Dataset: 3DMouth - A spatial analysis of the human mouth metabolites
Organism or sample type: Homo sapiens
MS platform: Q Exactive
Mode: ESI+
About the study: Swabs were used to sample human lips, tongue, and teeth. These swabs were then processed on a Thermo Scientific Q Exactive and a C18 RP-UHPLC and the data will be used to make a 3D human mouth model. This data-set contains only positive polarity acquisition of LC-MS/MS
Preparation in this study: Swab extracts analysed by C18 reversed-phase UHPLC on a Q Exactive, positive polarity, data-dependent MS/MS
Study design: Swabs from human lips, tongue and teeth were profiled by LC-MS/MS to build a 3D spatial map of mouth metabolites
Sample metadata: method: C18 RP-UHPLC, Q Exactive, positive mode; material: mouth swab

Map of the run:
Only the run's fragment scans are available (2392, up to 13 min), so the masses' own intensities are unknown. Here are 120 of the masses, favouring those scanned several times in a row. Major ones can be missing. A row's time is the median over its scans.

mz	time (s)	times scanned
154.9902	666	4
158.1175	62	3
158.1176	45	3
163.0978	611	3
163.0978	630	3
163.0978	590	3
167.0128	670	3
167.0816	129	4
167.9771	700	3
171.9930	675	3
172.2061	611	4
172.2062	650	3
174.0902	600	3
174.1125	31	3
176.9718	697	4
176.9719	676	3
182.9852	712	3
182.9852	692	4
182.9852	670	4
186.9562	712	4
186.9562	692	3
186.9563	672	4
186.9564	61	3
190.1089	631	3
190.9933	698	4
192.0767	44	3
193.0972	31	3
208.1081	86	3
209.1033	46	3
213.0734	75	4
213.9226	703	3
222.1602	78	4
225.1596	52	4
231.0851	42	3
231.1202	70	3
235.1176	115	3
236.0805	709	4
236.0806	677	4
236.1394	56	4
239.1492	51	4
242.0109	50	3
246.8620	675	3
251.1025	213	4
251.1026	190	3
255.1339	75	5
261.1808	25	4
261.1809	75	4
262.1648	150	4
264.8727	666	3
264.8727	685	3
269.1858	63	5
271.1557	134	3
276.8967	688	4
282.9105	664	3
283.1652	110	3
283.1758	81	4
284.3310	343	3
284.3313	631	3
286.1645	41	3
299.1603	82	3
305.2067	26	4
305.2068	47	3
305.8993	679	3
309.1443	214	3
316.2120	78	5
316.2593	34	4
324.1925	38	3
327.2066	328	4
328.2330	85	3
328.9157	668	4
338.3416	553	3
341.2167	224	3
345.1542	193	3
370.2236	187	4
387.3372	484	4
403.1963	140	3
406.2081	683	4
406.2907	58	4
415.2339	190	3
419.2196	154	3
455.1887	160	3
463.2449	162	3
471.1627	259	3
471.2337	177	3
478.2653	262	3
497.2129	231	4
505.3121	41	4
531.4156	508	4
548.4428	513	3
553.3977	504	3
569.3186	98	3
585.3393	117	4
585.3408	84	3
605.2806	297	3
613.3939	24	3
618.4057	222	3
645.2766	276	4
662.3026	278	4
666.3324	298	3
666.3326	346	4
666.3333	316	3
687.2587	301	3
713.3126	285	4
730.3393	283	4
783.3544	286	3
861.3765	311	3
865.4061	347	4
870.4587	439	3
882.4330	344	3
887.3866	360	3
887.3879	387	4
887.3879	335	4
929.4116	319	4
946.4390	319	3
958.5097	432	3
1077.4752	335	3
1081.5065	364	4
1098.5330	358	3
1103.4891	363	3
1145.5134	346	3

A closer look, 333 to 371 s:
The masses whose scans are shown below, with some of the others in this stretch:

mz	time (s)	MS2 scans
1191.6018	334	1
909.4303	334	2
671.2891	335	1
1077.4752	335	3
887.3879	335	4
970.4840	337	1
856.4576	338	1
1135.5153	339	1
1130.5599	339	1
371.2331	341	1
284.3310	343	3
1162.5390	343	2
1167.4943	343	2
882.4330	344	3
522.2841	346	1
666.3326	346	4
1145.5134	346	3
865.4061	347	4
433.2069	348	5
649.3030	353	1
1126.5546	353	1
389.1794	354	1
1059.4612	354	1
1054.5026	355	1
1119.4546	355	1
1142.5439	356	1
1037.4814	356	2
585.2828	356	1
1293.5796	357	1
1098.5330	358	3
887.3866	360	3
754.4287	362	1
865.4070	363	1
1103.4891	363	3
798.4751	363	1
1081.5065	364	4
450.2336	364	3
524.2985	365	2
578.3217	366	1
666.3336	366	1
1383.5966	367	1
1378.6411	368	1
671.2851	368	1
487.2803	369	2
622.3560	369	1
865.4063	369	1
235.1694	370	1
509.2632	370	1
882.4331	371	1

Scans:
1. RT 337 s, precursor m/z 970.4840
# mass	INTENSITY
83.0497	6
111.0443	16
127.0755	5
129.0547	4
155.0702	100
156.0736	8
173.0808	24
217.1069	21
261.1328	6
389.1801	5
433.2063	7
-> Best ion formula, uncertain: C44H76NO22+.
Assigned peaks:
- m/z 83.0497 C5H7O+
- m/z 111.0443 C6H7O2+
- m/z 127.0755 C7H11O2+
- m/z 129.0547 C6H9O3+
- m/z 173.0808 C8H13O4+
- m/z 217.1069 C10H17O5+
- m/z 261.1328 C12H21O6+
- m/z 389.1801 C18H29O9+
- m/z 433.2063 C20H33O10+

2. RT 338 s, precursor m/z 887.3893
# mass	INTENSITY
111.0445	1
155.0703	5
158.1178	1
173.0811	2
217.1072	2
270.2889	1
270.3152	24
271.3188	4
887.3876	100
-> Composition C40H64NaO20+; not identified further. Another ion of the same compound would help confirm this.

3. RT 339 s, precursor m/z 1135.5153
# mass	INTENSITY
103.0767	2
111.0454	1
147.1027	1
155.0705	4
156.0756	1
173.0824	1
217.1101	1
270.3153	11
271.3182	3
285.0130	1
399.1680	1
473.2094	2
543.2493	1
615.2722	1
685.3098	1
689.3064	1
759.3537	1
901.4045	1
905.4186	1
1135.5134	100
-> Fragments with one fitting formula: 111.0454 C6H7O2+, 103.0767 C5H11O2+.

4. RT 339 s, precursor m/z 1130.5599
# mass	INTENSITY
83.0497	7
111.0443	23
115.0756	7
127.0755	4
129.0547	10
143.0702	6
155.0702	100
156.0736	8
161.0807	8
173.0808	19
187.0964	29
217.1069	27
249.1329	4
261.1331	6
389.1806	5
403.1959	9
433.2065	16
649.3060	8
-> Best ion formula, uncertain: C51H88NO26+.
Assigned peaks:
- m/z 83.0497 C5H7O+
- m/z 111.0443 C6H7O2+
- m/z 115.0756 C6H11O2+
- m/z 127.0755 C7H11O2+
- m/z 129.0547 C6H9O3+
- m/z 143.0702 C7H11O3+
- m/z 161.0807 C7H13O4+
- m/z 173.0808 C8H13O4+
- m/z 187.0964 C9H15O4+
- m/z 217.1069 C10H17O5+
- m/z 249.1329 C11H21O6+
- m/z 261.1331 C12H21O6+
- m/z 389.1806 C18H29O9+
- m/z 403.1959 C19H31O9+
- m/z 433.2065 C20H33O10+
- m/z 649.3060 C30H49O15+

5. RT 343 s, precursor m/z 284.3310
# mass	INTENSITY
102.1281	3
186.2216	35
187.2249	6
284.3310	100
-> Best ion formula, uncertain: C19H42N+.
Assigned peaks:
- m/z 102.1281 C6H16N+
- m/z 186.2216 C12H28N+
- m/z 284.3310 C19H42N+ precursor

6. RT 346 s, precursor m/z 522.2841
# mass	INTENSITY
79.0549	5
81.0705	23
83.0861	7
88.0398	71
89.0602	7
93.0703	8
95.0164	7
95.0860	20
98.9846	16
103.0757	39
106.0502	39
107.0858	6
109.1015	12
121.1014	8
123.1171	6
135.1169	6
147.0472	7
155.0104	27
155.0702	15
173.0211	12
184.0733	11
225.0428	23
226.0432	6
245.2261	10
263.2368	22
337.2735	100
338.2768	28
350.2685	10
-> A weak lead: LPS 18:2, C24H44NO9P, [M+H]+.
Assigned peaks:
- m/z 79.0549 C6H7+
- m/z 81.0705 C6H9+
- m/z 83.0861 C6H11+
- m/z 88.0398 C3H6NO2+
- m/z 89.0602 C4H9O2+
- m/z 93.0703 C7H9+
- m/z 95.0860 C7H11+
- m/z 98.9846 H4O4P+
- m/z 103.0757 C5H11O2+
- m/z 106.0502 C3H8NO3+
- m/z 107.0858 C8H11+
- m/z 109.1015 C8H13+
- m/z 121.1014 C9H13+
- m/z 123.1171 C9H15+
- m/z 135.1169 C10H15+
- m/z 155.0104 C3H8O5P+
- m/z 173.0211 C3H10O6P+
- m/z 184.0733 C5H15NO4P+
- m/z 245.2261 C18H29+
- m/z 263.2368 C18H31O+
- m/z 337.2735 C21H37O3+
- m/z 350.2685 C21H36NO3+

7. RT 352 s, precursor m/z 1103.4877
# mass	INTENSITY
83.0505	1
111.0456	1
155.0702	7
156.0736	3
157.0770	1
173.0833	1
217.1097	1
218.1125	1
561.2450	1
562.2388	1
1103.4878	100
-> Best ion formula, uncertain: C52H79O25+. This scan alone may not settle the call.
Possible structures for C52H78O25 [M+H]+ (probability):
- COCC1OC(OC2C(COCc3ccccc3)OC(C)C(OC)C2OC)C(OC)C(OC)C1OC1OC(CO)C(OC2OC(CO)C(OC3OC4COC(c5ccccc5)OC4C(O)C3O)C(O)C2O)C(OC)C1OC, p=0.11
- none of these, p=0.89
Assigned peaks:
- m/z 83.0505 C5H7O+
- m/z 111.0456 C6H7O2+
- m/z 217.1097 C10H17O5+
- m/z 1103.4878 C52H79O25+ precursor

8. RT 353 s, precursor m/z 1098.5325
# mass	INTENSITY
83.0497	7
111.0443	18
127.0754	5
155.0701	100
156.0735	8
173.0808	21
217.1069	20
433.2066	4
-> Likely formula C50H80O25 ([M+NH4]+, ion C50H84NO25+).
Assigned peaks:
- m/z 83.0497 C5H7O+
- m/z 111.0443 C6H7O2+
- m/z 127.0754 C7H11O2+
- m/z 173.0808 C8H13O4+
- m/z 217.1069 C10H17O5+
- m/z 433.2066 C20H33O10+

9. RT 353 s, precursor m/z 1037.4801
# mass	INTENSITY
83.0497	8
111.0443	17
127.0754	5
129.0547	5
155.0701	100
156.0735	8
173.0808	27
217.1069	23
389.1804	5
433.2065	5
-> Best ion formula, uncertain: C48H77O24+.
Assigned peaks:
- m/z 83.0497 C5H7O+
- m/z 111.0443 C6H7O2+
- m/z 127.0754 C7H11O2+
- m/z 129.0547 C6H9O3+
- m/z 173.0808 C8H13O4+
- m/z 217.1069 C10H17O5+
- m/z 389.1804 C18H29O9+
- m/z 433.2065 C20H33O10+

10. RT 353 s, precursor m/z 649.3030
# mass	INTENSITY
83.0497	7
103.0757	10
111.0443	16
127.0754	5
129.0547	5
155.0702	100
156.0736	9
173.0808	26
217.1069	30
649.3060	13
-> Best ion formula, uncertain: C30H49O15+.
Possible structures for C30H48O15 [M+H]+ (probability):
- O=C1CCCCC(=O)OCCOCCOC(=O)CCCCC(=O)OCCOCCOC(=O)CCCCC(=O)OCCOCCO1 (in silico), p=0.22
- none of these, p=0.78
Assigned peaks:
- m/z 83.0497 C5H7O+
- m/z 103.0757 C5H11O2+
- m/z 111.0443 C6H7O2+
- m/z 127.0754 C7H11O2+
- m/z 129.0547 C6H9O3+
- m/z 173.0808 C8H13O4+
- m/z 217.1069 C10H17O5+
- m/z 649.3060 C30H49O15+ precursor

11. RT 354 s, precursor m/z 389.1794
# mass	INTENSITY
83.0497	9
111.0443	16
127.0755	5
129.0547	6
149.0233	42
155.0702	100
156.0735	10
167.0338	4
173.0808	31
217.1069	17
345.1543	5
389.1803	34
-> [M+H]+ of C18H28O9; best candidate, uncertain: 1,4,7,14,17-pentaoxacyclotricosane-8,13,18,23-tetrone, O=C1CCCCC(=O)OCCOC(=O)CCCCC(=O)OCCOCCO1.
Possible structures for C18H28O9 [M+H]+ (probability):
- 1,4,7,14,17-pentaoxacyclotricosane-8,13,18,23-tetrone, O=C1CCCCC(=O)OCCOC(=O)CCCCC(=O)OCCOCCO1, p=0.65
- none of these, p=0.35
Assigned peaks:
- m/z 83.0497 C5H7O+
- m/z 111.0443 C6H7O2+
- m/z 127.0755 C7H11O2+
- m/z 129.0547 C6H9O3+
- m/z 149.0233 C8H5O3+
- m/z 167.0338 C8H7O4+
- m/z 173.0808 C8H13O4+
- m/z 217.1069 C10H17O5+
- m/z 345.1543 C16H25O8+
- m/z 389.1803 C18H29O9+ precursor

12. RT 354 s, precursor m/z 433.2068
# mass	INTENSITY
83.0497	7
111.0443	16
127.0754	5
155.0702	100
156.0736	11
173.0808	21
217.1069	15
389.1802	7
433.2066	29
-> [M+H]+ of C20H32O10; best candidate, uncertain: 1,4,7,14,17,20-hexaoxacyclohexacosane-8,13,21,26-tetrone, O=C1CCCCC(=O)OCCOCCOC(=O)CCCCC(=O)OCCOCCO1. Class: Carboxylic acids and derivatives.
Possible structures for C20H32O10 [M+H]+ (probability):
- 1,4,7,14,17,20-hexaoxacyclohexacosane-8,13,21,26-tetrone, O=C1CCCCC(=O)OCCOCCOC(=O)CCCCC(=O)OCCOCCO1, p=0.67
- none of these, p=0.33
Assigned peaks:
- m/z 83.0497 C5H7O+
- m/z 111.0443 C6H7O2+
- m/z 127.0754 C7H11O2+
- m/z 173.0808 C8H13O4+
- m/z 217.1069 C10H17O5+
- m/z 389.1802 C18H29O9+
- m/z 433.2066 C20H33O10+ precursor

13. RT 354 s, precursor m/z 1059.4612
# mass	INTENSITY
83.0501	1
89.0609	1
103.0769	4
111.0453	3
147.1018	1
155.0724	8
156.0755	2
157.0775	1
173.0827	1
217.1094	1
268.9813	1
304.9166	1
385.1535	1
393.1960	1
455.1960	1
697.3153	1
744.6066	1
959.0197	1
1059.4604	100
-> Likely formula C48H76O24 ([M+Na]+, ion C48H76NaO24+). Another ion of the same compound would help confirm this.
Assigned peaks:
- m/z 83.0501 C5H7O+
- m/z 89.0609 C4H9O2+
- m/z 103.0769 C5H11O2+
- m/z 111.0453 C6H7O2+
- m/z 147.1018 C7H15O3+
- m/z 173.0827 C8H13O4+
- m/z 217.1094 C10H17O5+
- m/z 385.1535 C18H25O9+
- m/z 1059.4604 C48H76NaO24+ precursor

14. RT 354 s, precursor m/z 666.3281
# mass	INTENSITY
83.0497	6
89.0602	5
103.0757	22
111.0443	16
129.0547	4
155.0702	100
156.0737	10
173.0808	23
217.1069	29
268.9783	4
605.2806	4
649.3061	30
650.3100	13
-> Best ion formula, uncertain: C30H52NO15+. This scan alone may not settle the call.
Assigned peaks:
- m/z 83.0497 C5H7O+
- m/z 89.0602 C4H9O2+
- m/z 103.0757 C5H11O2+
- m/z 111.0443 C6H7O2+
- m/z 129.0547 C6H9O3+
- m/z 173.0808 C8H13O4+
- m/z 217.1069 C10H17O5+
- m/z 605.2806 C28H45O14+
- m/z 649.3061 C30H49O15+

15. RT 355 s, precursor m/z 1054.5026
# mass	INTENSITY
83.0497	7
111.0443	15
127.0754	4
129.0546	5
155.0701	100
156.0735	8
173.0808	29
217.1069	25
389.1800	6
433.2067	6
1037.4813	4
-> Appears at about the same time as scan 13, and together they fit one molecule, C48H76O24, as [M+Na]+ there and [M+NH4]+ here. The ion is then C48H80NO24+.
Assigned peaks:
- m/z 83.0497 C5H7O+
- m/z 111.0443 C6H7O2+
- m/z 127.0754 C7H11O2+
- m/z 129.0546 C6H9O3+
- m/z 173.0808 C8H13O4+
- m/z 217.1069 C10H17O5+
- m/z 389.1800 C18H29O9+
- m/z 433.2067 C20H33O10+
- m/z 1037.4813 C48H77O24+

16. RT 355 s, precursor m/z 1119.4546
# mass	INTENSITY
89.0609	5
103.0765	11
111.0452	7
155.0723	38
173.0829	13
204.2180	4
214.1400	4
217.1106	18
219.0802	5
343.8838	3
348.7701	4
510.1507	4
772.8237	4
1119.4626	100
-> Comes out with scan 8, and the two masses fit one molecule, C50H80O25, as [M+NH4]+ there and [M+K]+ here. That would make the ion C50H80KO25+.

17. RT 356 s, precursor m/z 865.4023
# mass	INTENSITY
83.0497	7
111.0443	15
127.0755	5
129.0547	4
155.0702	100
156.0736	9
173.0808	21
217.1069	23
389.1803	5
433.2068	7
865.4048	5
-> Best ion formula, uncertain: C40H65O20+.
Assigned peaks:
- m/z 83.0497 C5H7O+
- m/z 111.0443 C6H7O2+
- m/z 127.0755 C7H11O2+
- m/z 129.0547 C6H9O3+
- m/z 173.0808 C8H13O4+
- m/z 217.1069 C10H17O5+
- m/z 389.1803 C18H29O9+
- m/z 433.2068 C20H33O10+
- m/z 865.4048 C40H65O20+ precursor

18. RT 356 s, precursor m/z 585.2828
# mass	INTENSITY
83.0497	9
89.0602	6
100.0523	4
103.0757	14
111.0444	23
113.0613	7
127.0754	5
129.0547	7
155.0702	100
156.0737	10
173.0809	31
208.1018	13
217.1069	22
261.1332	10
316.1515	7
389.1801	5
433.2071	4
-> Fragments with one fitting formula: 113.0613 C6H9O2+, 89.0602 C4H9O2+.

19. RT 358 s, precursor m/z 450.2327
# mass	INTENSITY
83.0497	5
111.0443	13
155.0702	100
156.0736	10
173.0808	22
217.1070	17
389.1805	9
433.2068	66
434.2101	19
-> [M+NH4]+ of C20H32O10, probably 1,4,7,14,17,20-hexaoxacyclohexacosane-8,13,21,26-tetrone, O=C1CCCCC(=O)OCCOCCOC(=O)CCCCC(=O)OCCOCCO1. Class: Carboxylic acids and derivatives.
Possible structures for C20H32O10 [M+NH4]+ (probability):
- 1,4,7,14,17,20-hexaoxacyclohexacosane-8,13,21,26-tetrone, O=C1CCCCC(=O)OCCOCCOC(=O)CCCCC(=O)OCCOCCO1, p=0.74
- none of these, p=0.26
Assigned peaks:
- m/z 83.0497 C5H7O+
- m/z 111.0443 C6H7O2+
- m/z 173.0808 C8H13O4+
- m/z 217.1070 C10H17O5+
- m/z 389.1805 C18H29O9+
- m/z 433.2068 C20H33O10+

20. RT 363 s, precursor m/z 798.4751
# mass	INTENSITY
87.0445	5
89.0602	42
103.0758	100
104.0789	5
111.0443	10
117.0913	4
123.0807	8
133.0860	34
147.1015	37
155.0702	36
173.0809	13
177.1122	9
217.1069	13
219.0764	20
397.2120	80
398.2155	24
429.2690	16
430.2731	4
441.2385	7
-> Fragments with one fitting formula: 89.0602 C4H9O2+, 87.0445 C4H7O2+. Often a marker: 89.0602 (polyethylene glycol unit); isomers are possible.

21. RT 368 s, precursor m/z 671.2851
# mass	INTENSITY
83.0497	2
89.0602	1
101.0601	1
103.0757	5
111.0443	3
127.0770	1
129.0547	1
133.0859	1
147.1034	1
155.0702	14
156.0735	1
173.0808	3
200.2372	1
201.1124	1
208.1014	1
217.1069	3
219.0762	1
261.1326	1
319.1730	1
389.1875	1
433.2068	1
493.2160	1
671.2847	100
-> Likely formula C30H48O15 ([M+Na]+, ion C30H48NaO15+). Another ion of the same compound would help confirm this.
Assigned peaks:
- m/z 83.0497 C5H7O+
- m/z 89.0602 C4H9O2+
- m/z 101.0601 C5H9O2+
- m/z 103.0757 C5H11O2+
- m/z 111.0443 C6H7O2+
- m/z 127.0770 C7H11O2+
- m/z 129.0547 C6H9O3+
- m/z 133.0859 C6H13O3+
- m/z 147.1034 C7H15O3+
- m/z 173.0808 C8H13O4+
- m/z 201.1124 C10H17O4+
- m/z 493.2160 C18H37O15+
- m/z 671.2847 C30H48NaO15+ precursor

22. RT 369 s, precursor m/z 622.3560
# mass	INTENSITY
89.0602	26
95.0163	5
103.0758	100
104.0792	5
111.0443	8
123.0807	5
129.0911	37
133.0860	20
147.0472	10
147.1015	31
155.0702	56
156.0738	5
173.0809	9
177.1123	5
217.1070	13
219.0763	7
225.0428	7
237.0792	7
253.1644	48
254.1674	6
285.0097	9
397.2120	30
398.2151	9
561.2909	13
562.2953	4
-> Fragments with one fitting formula: 89.0602 C4H9O2+. Often a marker: 89.0602 (polyethylene glycol unit); isomers are possible. Tentative formulas, best first: C33H52NO10+, score 0.11.

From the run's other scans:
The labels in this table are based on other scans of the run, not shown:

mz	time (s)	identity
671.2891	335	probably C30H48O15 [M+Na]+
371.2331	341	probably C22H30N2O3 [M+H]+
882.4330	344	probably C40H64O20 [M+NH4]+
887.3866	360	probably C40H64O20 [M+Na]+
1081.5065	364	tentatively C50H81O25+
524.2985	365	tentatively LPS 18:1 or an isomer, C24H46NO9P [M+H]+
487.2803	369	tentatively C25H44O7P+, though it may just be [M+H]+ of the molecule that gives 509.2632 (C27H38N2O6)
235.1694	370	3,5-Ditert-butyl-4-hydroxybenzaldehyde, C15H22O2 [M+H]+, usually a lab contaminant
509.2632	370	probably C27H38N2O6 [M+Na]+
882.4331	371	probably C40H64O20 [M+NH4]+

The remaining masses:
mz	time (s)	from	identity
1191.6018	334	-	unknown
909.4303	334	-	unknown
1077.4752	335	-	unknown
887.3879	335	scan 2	probably C40H64NaO20+
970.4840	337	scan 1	tentatively C44H76NO22+
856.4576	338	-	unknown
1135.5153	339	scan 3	unknown
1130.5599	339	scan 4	tentatively C51H88NO26+
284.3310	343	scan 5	tentatively C19H42N+
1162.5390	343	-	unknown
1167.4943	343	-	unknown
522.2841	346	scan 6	tentatively LPS 18:2, C24H44NO9P [M+H]+
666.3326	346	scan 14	tentatively C30H52NO15+
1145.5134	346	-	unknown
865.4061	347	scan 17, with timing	probably [M+H]+ of the molecule that gives 882.4330 (C40H64O20)
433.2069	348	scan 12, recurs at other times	tentatively 1,4,7,14,17,20-hexaoxacyclohexacosane-8,13,21,26-tetrone, C20H32O10 [M+H]+, usually a lab contaminant (perhaps background, or a peak's tail)
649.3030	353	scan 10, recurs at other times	tentatively C30H49O15+ (perhaps background, or a peak's tail)
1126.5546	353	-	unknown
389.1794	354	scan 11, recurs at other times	tentatively 1,4,7,14,17-pentaoxacyclotricosane-8,13,18,23-tetrone, C18H28O9 [M+H]+, usually a lab contaminant (perhaps background, or a peak's tail)
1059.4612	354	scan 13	probably C48H76O24 [M+Na]+
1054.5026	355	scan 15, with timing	probably [M+NH4]+ of the molecule that gives 1059.4612 (C48H76O24)
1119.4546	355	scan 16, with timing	probably [M+K]+ of the molecule that gives 1098.5330 (C50H80O25)
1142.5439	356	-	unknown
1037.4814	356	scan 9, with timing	probably [M+H]+ of the molecule that gives 1059.4612 (C48H76O24)
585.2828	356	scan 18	unknown
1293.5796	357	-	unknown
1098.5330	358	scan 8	probably C50H80O25 [M+NH4]+
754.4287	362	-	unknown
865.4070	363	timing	probably [M+H]+ of the molecule that gives 887.3866 (C40H64O20)
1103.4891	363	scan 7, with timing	tentatively C52H79O25+, though it may just be [M+Na]+ of the molecule that gives 1098.5330 (C50H80O25)
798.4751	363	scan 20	unknown
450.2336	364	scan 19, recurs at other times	likely 1,4,7,14,17,20-hexaoxacyclohexacosane-8,13,21,26-tetrone, C20H32O10 [M+NH4]+, usually a lab contaminant (perhaps background, or a peak's tail)
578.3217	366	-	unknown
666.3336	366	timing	probably [M+NH4]+ of the molecule that gives 671.2851 (C30H48O15)
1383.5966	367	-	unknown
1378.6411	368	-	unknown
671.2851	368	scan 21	probably C30H48O15 [M+Na]+
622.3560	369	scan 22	unknown
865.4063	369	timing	probably [M+H]+ of the molecule that gives 882.4331 (C40H64O20)

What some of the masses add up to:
- At 344 s, 2 masses probably come from one molecule, C40H64O20: 882.4330 [M+NH4]+ and 865.4061 [M+H]+.
- At 354 s, 3 masses probably come from one molecule, C48H76O24: 1059.4612 [M+Na]+, 1037.4814 [M+H]+ and 1054.5026 [M+NH4]+.
- At 358 s, 2 masses probably come from one molecule, C50H80O25: 1098.5330 [M+NH4]+ and 1119.4546 [M+K]+.
- At 360 s, 2 masses probably come from one molecule, C40H64O20: 887.3866 [M+Na]+ and 865.4070 [M+H]+.
- At 368 s, 2 masses probably come from one molecule, C30H48O15: 671.2851 [M+Na]+ and 666.3336 [M+NH4]+.
- At 371 s, 2 masses probably come from one molecule, C40H64O20: 882.4331 [M+NH4]+ and 865.4063 [M+H]+.